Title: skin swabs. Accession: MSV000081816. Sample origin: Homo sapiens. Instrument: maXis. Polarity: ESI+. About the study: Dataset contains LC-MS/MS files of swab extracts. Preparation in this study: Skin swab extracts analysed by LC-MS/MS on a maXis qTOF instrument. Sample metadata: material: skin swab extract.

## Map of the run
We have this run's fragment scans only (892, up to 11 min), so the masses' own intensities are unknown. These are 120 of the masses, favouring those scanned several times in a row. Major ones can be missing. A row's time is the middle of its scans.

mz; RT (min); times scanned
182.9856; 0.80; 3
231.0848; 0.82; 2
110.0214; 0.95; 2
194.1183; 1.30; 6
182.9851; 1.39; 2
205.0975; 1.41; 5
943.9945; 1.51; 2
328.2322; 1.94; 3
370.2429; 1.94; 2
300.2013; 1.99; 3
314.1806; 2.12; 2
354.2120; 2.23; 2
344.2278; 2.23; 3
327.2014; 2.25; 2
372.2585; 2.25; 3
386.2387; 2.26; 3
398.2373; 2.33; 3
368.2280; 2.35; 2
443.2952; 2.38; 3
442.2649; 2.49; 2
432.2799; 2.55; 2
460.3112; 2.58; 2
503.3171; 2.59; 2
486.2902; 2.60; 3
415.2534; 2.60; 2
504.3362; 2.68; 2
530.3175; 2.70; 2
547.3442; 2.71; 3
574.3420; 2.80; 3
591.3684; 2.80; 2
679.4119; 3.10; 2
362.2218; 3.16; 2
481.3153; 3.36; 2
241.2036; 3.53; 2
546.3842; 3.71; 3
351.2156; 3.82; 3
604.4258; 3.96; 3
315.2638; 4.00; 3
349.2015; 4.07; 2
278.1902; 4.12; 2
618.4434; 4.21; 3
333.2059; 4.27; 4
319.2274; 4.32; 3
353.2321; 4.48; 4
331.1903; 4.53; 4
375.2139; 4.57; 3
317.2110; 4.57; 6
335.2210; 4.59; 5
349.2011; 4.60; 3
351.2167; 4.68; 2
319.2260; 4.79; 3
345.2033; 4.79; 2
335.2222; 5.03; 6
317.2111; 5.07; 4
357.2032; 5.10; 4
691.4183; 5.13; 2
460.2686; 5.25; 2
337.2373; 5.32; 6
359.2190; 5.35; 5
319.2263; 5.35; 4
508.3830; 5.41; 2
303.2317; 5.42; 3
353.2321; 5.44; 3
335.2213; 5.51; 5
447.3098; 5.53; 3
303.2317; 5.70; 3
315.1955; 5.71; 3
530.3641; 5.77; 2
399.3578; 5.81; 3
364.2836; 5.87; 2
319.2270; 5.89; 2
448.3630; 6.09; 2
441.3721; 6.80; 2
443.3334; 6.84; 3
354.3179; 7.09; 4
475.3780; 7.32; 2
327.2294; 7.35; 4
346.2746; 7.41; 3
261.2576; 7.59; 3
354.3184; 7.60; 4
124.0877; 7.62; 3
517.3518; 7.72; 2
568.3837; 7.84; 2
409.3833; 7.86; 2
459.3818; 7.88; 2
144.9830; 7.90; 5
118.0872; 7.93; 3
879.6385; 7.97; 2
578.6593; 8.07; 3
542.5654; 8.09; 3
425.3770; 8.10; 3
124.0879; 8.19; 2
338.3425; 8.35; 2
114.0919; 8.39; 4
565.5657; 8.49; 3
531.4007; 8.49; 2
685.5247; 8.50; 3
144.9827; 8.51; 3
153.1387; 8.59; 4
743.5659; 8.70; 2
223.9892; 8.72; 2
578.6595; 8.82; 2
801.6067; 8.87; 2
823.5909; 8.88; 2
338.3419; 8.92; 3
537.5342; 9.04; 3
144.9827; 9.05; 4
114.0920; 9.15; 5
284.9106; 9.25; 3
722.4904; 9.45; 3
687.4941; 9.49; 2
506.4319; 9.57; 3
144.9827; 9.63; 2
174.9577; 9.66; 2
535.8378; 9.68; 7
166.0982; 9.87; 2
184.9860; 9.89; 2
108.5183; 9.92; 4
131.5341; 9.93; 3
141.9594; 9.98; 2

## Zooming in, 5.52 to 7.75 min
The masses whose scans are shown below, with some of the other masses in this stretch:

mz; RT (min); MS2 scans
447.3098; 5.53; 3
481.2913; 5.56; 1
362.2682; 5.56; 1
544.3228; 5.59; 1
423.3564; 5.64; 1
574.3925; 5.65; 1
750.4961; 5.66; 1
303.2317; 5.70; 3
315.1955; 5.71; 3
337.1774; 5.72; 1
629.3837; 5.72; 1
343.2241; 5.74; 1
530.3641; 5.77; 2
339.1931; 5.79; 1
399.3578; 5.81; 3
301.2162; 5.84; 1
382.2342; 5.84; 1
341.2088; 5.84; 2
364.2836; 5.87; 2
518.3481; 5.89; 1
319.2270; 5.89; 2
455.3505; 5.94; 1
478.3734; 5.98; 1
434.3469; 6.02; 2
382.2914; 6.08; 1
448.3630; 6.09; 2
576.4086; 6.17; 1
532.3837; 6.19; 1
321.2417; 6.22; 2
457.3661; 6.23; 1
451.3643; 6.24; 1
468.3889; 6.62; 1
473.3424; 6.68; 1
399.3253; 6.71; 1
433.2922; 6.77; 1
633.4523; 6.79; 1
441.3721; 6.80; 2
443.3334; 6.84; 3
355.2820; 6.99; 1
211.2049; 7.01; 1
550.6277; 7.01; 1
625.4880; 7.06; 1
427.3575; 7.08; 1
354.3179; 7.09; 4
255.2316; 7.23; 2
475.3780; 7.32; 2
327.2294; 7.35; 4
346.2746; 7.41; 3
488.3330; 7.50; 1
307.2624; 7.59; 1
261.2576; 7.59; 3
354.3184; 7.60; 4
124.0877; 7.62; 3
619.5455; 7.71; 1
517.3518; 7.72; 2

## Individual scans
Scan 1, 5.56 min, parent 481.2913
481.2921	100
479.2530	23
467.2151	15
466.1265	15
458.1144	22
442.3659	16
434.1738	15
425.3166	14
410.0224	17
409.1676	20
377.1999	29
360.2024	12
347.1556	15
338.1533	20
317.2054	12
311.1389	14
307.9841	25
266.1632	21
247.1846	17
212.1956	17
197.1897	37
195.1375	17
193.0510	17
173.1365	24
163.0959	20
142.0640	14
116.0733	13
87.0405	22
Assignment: Best ion formula, uncertain: C28H42NaO5+. This ion alone may not settle the call. Much of the strong signal is not assigned to this ion.

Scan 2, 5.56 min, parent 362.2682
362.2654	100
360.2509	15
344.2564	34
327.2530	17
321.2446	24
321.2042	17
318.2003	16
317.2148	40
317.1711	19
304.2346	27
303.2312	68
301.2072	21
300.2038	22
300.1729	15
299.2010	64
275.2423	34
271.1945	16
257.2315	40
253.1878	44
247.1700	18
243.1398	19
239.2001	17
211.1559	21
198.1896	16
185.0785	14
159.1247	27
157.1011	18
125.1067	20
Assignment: Best ion formula, uncertain: C22H36NO3+. Estimated probability 0.79.
Fragment ions:
- m/z 362.2654 C22H36NO3+ (precursor)
- m/z 344.2564 C22H34NO2+
- m/z 321.2446 C20H33O3+
- m/z 303.2312 C20H31O2+
- m/z 299.2010 C20H27O2+
- m/z 247.1700 C16H23O2+
- m/z 239.2001 C15H27O2+
- m/z 157.1011 C12H13+

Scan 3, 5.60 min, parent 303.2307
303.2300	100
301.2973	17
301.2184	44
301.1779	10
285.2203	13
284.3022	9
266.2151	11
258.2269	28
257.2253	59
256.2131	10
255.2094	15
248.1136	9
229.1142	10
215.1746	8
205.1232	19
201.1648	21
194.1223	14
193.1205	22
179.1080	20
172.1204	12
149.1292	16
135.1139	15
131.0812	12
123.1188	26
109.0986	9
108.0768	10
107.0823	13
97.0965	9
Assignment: Ion formula C20H31O2+; adduct and structure open.

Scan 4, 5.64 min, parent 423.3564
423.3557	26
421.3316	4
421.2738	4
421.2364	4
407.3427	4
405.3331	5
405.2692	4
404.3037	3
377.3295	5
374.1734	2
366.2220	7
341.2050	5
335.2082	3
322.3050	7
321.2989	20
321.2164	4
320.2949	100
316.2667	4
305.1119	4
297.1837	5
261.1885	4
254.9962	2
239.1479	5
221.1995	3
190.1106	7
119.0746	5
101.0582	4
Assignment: [M+H]+ of C25H46N2O3; a weak lead is CCCCCC=CCC=CCCCCCCCC(=O)NCCC[N+](C)(C)CC(=O)[O-] or something close to it. Estimated probability 0.50.
Fragment ions:
- m/z 423.3557 C25H47N2O3+ (precursor)
- m/z 320.2949 C21H38NO+
- m/z 101.0582 C5H9O2+

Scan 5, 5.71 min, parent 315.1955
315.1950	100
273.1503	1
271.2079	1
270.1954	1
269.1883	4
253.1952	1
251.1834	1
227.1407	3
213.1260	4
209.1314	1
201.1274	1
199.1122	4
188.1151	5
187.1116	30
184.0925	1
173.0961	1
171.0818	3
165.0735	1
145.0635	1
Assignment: Neutral formula C20H26O3 ([M+H]+); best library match 1,4a-dimethyl-9-oxo-7-propan-2-yl-3,4,10,10a-tetrahydro-2H-phenanthrene-1-carboxylic acid, SMILES CC(C)c1ccc2c(c1)C(=O)CC1C(C)(C(=O)O)CCCC21C. Compound class: Lipids and lipid-like molecules > Prenol lipids.
Fragment ions:
- m/z 315.1950 C20H27O3+ (precursor)
- m/z 273.1503 C17H21O3+
- m/z 271.2079 C19H27O+
- m/z 269.1883 C19H25O+
- m/z 253.1952 C19H25+
- m/z 227.1407 C16H19O+
- m/z 213.1260 C15H17O+
- m/z 209.1314 C16H17+
- m/z 201.1274 C14H17O+
- m/z 199.1122 C14H15O+
- m/z 187.1116 C13H15O+
- m/z 173.0961 C12H13O+
- m/z 171.0818 C12H11O+
- m/z 145.0635 C10H9O+

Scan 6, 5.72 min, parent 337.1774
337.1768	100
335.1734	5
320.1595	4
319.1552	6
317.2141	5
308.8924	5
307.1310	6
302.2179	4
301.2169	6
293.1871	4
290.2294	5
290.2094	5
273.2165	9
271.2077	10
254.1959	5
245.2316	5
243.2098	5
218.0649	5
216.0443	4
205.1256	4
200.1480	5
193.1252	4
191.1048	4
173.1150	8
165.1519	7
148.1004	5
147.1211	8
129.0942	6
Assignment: Comes out with scan 5, and the two masses fit one molecule, C20H26O3, as [M+H]+ there and [M+Na]+ here. That would make the ion C20H26NaO3+.

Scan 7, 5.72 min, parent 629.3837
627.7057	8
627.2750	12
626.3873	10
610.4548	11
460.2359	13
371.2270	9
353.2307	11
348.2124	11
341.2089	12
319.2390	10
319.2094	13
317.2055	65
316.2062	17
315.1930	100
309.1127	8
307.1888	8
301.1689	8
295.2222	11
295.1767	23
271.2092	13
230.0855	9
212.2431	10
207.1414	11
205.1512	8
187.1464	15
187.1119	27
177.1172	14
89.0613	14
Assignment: Elutes with scan 5, and the two masses fit one molecule, C20H26O3, as [M+H]+ there and [2M+H]+ here. The ion is then C40H53O6+.

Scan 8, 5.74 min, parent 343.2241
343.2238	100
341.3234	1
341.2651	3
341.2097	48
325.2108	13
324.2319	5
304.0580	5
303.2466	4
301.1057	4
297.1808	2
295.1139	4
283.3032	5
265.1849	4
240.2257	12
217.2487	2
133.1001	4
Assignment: Best ion formula, uncertain: C20H32NaO3+. This ion alone may not settle the call.

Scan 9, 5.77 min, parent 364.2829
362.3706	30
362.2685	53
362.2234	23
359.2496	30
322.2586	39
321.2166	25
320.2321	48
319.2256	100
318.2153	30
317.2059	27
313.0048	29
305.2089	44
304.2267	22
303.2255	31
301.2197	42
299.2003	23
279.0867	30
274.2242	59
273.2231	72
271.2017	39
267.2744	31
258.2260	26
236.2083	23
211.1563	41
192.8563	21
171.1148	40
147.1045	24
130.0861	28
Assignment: Precursor loses C2H7N to 319.2256, C3H9N to 305.2089.

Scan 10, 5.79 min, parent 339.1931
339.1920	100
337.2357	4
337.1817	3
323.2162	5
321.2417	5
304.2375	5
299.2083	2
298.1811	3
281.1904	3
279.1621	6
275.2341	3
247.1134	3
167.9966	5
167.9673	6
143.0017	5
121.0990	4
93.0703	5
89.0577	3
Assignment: Ion formula C20H28NaO3+; adduct and structure open. This ion alone may not settle the call.

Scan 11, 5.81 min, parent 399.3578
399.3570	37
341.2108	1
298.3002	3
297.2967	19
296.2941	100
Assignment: Likely pendecamaine, CCCCCCCCCCCCCCCC(=O)NCCC[N+](C)(C)CC(=O)[O-] or a close isomer (C23H46N2O3, [M+H]+). Estimated probability 0.80.
Fragment ions:
- m/z 399.3570 C23H47N2O3+ (precursor)
- m/z 296.2941 C19H38NO+

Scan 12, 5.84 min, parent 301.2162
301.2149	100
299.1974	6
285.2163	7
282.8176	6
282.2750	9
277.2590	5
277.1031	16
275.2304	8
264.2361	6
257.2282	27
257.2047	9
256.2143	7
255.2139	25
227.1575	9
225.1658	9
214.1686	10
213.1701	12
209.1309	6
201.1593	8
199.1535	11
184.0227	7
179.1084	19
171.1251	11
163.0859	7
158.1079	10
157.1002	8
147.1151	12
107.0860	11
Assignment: Best ion formula, uncertain: C20H29O2+.

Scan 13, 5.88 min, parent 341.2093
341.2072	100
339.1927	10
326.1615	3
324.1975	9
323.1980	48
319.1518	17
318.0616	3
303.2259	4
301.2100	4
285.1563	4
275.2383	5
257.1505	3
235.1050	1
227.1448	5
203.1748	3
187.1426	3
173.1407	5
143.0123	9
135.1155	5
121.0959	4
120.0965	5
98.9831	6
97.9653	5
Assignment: Likely Steviol, C=C1CC23CCC4C(C)(C(=O)O)CCCC4(C)C2CCC1(O)C3 or a close isomer (C20H30O3, [M+Na]+). This ion alone may not settle the call. Estimated probability 0.75.
Fragment ions:
- m/z 341.2072 C20H30NaO3+ (precursor)
- m/z 323.1980 C20H28NaO2+
- m/z 227.1448 C16H19O+

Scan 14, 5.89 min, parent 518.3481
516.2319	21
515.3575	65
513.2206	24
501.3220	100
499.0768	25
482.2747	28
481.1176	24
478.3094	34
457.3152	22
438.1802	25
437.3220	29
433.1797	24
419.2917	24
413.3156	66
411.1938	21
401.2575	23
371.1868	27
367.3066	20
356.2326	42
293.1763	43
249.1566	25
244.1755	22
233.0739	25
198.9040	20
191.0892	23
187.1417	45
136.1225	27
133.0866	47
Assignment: Best ion formula, uncertain: C30H48NO6+. This ion alone may not settle the call. Estimated probability 0.74.
Fragment ions:
- m/z 501.3220 C30H45O6+
- m/z 437.3220 C26H45O5+
- m/z 419.2917 C29H39O2+
- m/z 293.1763 C17H25O4+
- m/z 191.0892 C8H15O5+

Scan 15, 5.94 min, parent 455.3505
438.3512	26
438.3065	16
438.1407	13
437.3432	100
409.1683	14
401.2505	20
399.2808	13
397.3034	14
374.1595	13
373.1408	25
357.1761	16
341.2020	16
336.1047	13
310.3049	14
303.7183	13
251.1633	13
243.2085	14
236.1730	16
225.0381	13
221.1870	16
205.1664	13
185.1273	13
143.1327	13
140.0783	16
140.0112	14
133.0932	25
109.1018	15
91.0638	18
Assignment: Best ion formula, uncertain: C30H47O3+. Much of the strong signal is not assigned to this ion.

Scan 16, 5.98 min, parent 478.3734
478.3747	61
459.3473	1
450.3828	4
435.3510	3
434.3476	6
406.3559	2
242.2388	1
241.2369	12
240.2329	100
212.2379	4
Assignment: Best ion formula, uncertain: C25H52NO7+. Estimated probability 0.54.
Chance of each structure for C25H51NO7 [M+H]+:
- 20% CCCCCCCCCCCCN(C=O)CCOCCOCCOCCOCCOCCO (in silico)
- 80% something else
Fragment ions:
- m/z 478.3747 C25H52NO7+ (precursor)
- m/z 450.3828 C24H52NO6+
- m/z 434.3476 C23H48NO6+
- m/z 240.2329 C15H30NO+
- m/z 212.2379 C14H30N+

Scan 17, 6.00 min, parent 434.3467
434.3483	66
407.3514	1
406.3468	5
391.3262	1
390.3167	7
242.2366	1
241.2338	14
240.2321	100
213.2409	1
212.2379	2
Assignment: C23H48NO6+; most likely C23H47NO6 as [M+H]+. No structure assigned. Estimated probability 0.84.
Chance of each structure for C23H47NO6 [M+H]+:
- 23% CCCCCCCCCCCCN(C=O)CCOCCOCCOCCOCCO (in silico)
- 77% something else
Fragment ions:
- m/z 434.3483 C23H48NO6+ (precursor)
- m/z 390.3167 C21H44NO5+
- m/z 240.2321 C15H30NO+

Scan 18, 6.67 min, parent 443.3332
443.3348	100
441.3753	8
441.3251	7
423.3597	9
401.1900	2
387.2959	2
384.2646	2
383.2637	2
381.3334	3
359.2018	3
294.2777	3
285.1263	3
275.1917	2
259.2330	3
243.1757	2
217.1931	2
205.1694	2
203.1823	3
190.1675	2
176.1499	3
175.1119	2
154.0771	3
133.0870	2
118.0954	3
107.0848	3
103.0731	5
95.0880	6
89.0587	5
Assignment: Best ion formula, uncertain: C23H48NaO6+. This ion alone may not settle the call.

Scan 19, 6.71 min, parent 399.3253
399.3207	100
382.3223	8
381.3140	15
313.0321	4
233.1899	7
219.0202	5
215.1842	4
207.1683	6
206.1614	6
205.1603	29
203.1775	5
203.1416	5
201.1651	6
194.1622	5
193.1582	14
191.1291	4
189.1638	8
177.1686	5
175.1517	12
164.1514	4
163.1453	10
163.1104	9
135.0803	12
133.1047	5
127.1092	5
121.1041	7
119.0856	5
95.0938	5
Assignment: Best ion formula, uncertain: C27H43O2+. Estimated probability 0.82.
Fragment ions:
- m/z 399.3207 C27H43O2+ (precursor)
- m/z 381.3140 C27H41O+
- m/z 233.1899 C16H25O+
- m/z 205.1603 C14H21O+
- m/z 203.1775 C15H23+
- m/z 203.1416 C14H19O+
- m/z 201.1651 C15H21+
- m/z 193.1582 C13H21O+
- m/z 189.1638 C14H21+
- m/z 163.1104 C11H15O+
- m/z 135.0803 C9H11O+
- m/z 119.0856 C9H11+

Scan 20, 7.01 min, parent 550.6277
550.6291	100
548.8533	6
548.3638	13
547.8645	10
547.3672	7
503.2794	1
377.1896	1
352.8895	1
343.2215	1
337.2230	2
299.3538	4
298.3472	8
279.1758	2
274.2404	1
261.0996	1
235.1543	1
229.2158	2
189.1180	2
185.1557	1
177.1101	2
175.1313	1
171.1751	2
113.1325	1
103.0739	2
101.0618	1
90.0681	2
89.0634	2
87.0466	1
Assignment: Best ion formula, uncertain: C38H80N+.

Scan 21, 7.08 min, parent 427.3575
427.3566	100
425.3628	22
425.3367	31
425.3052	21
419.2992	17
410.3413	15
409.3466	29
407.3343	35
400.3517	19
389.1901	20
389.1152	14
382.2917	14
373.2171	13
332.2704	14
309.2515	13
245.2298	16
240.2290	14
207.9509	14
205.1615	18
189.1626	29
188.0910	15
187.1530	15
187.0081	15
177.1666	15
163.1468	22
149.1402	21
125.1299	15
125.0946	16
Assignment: Best ion formula, uncertain: C29H47O2+. Much of the strong signal is not assigned to this ion.

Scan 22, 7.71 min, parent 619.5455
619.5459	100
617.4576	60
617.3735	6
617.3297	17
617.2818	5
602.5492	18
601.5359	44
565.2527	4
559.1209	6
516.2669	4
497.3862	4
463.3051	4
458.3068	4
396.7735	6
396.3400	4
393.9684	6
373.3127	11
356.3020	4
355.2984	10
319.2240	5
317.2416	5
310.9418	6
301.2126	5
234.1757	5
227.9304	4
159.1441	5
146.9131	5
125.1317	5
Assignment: Precursor loses H2O to 601.5359. Low-mass fragments fit 125.1317 C9H17+.

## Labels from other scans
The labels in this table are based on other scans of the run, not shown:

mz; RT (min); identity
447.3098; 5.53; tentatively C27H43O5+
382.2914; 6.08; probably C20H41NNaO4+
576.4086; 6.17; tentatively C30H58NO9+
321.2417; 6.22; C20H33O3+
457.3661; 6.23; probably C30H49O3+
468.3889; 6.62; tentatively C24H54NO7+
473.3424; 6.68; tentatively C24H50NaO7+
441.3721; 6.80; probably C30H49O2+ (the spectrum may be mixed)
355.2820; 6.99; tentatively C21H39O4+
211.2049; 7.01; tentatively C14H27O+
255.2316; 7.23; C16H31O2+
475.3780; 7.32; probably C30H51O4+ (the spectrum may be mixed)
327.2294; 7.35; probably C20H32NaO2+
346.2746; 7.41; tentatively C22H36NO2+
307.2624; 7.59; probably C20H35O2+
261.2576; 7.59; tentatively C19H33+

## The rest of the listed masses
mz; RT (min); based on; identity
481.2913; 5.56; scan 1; tentatively C28H42NaO5+ (the spectrum may be mixed)
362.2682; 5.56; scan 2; tentatively C22H36NO3+
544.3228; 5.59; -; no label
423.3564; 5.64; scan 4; tentatively CCCCCC=CCC=CCCCCCCCC(=O)NCCC[N+](C)(C)CC(=O)[O-] or an isomer, C25H46N2O3 [M+H]+
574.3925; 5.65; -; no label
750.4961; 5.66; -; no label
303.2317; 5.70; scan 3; probably C20H31O2+
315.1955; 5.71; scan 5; putatively 1,4a-dimethyl-9-oxo-7-propan-2-yl-3,4,10,10a-tetrahydro-2H-phenanthrene-1-carboxylic acid, C20H26O3 [M+H]+
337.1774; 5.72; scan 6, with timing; probably [M+Na]+ of the molecule that gives 315.1955 (C20H26O3)
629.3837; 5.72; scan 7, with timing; probably [2M+H]+ of the molecule that gives 315.1955 (C20H26O3)
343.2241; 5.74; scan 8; tentatively C20H32NaO3+
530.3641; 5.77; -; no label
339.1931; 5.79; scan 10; probably C20H28NaO3+
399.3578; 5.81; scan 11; likely pendecamaine or an isomer, C23H46N2O3 [M+H]+, usually a lab contaminant
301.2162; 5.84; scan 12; tentatively C20H29O2+
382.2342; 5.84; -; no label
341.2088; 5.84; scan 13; likely Steviol or an isomer, C20H30O3 [M+Na]+
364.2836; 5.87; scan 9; no label
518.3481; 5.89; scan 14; tentatively C30H48NO6+
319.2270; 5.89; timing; probably [M+H]+ of the molecule that gives 341.2088 (likely Steviol or an isomer)
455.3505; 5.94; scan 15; tentatively C30H47O3+ (the spectrum may be mixed)
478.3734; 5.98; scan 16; tentatively C25H52NO7+
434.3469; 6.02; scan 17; probably C23H47NO6 [M+H]+
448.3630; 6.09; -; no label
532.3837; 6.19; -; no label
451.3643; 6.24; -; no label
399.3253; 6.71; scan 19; tentatively C27H43O2+
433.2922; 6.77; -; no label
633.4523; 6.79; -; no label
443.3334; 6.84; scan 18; tentatively C23H48NaO6+
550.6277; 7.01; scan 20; tentatively C38H80N+
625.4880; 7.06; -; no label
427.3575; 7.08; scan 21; tentatively C29H47O2+ (the spectrum may be mixed)
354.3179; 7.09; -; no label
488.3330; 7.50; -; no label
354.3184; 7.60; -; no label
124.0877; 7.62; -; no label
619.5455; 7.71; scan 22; no label
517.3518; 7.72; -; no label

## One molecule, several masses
- At 5.71 min, 3 masses probably come from one molecule, putatively 1,4a-dimethyl-9-oxo-7-propan-2-yl-3,4,10,10a-tetrahydro-2H-phenanthrene-1-carboxylic acid (C20H26O3): 315.1955 [M+H]+, 337.1774 [M+Na]+ and 629.3837 [2M+H]+.
- At 5.84 min, 2 masses probably come from one molecule, likely Steviol or an isomer (C20H30O3): 341.2088 [M+Na]+ and 319.2270 [M+H]+.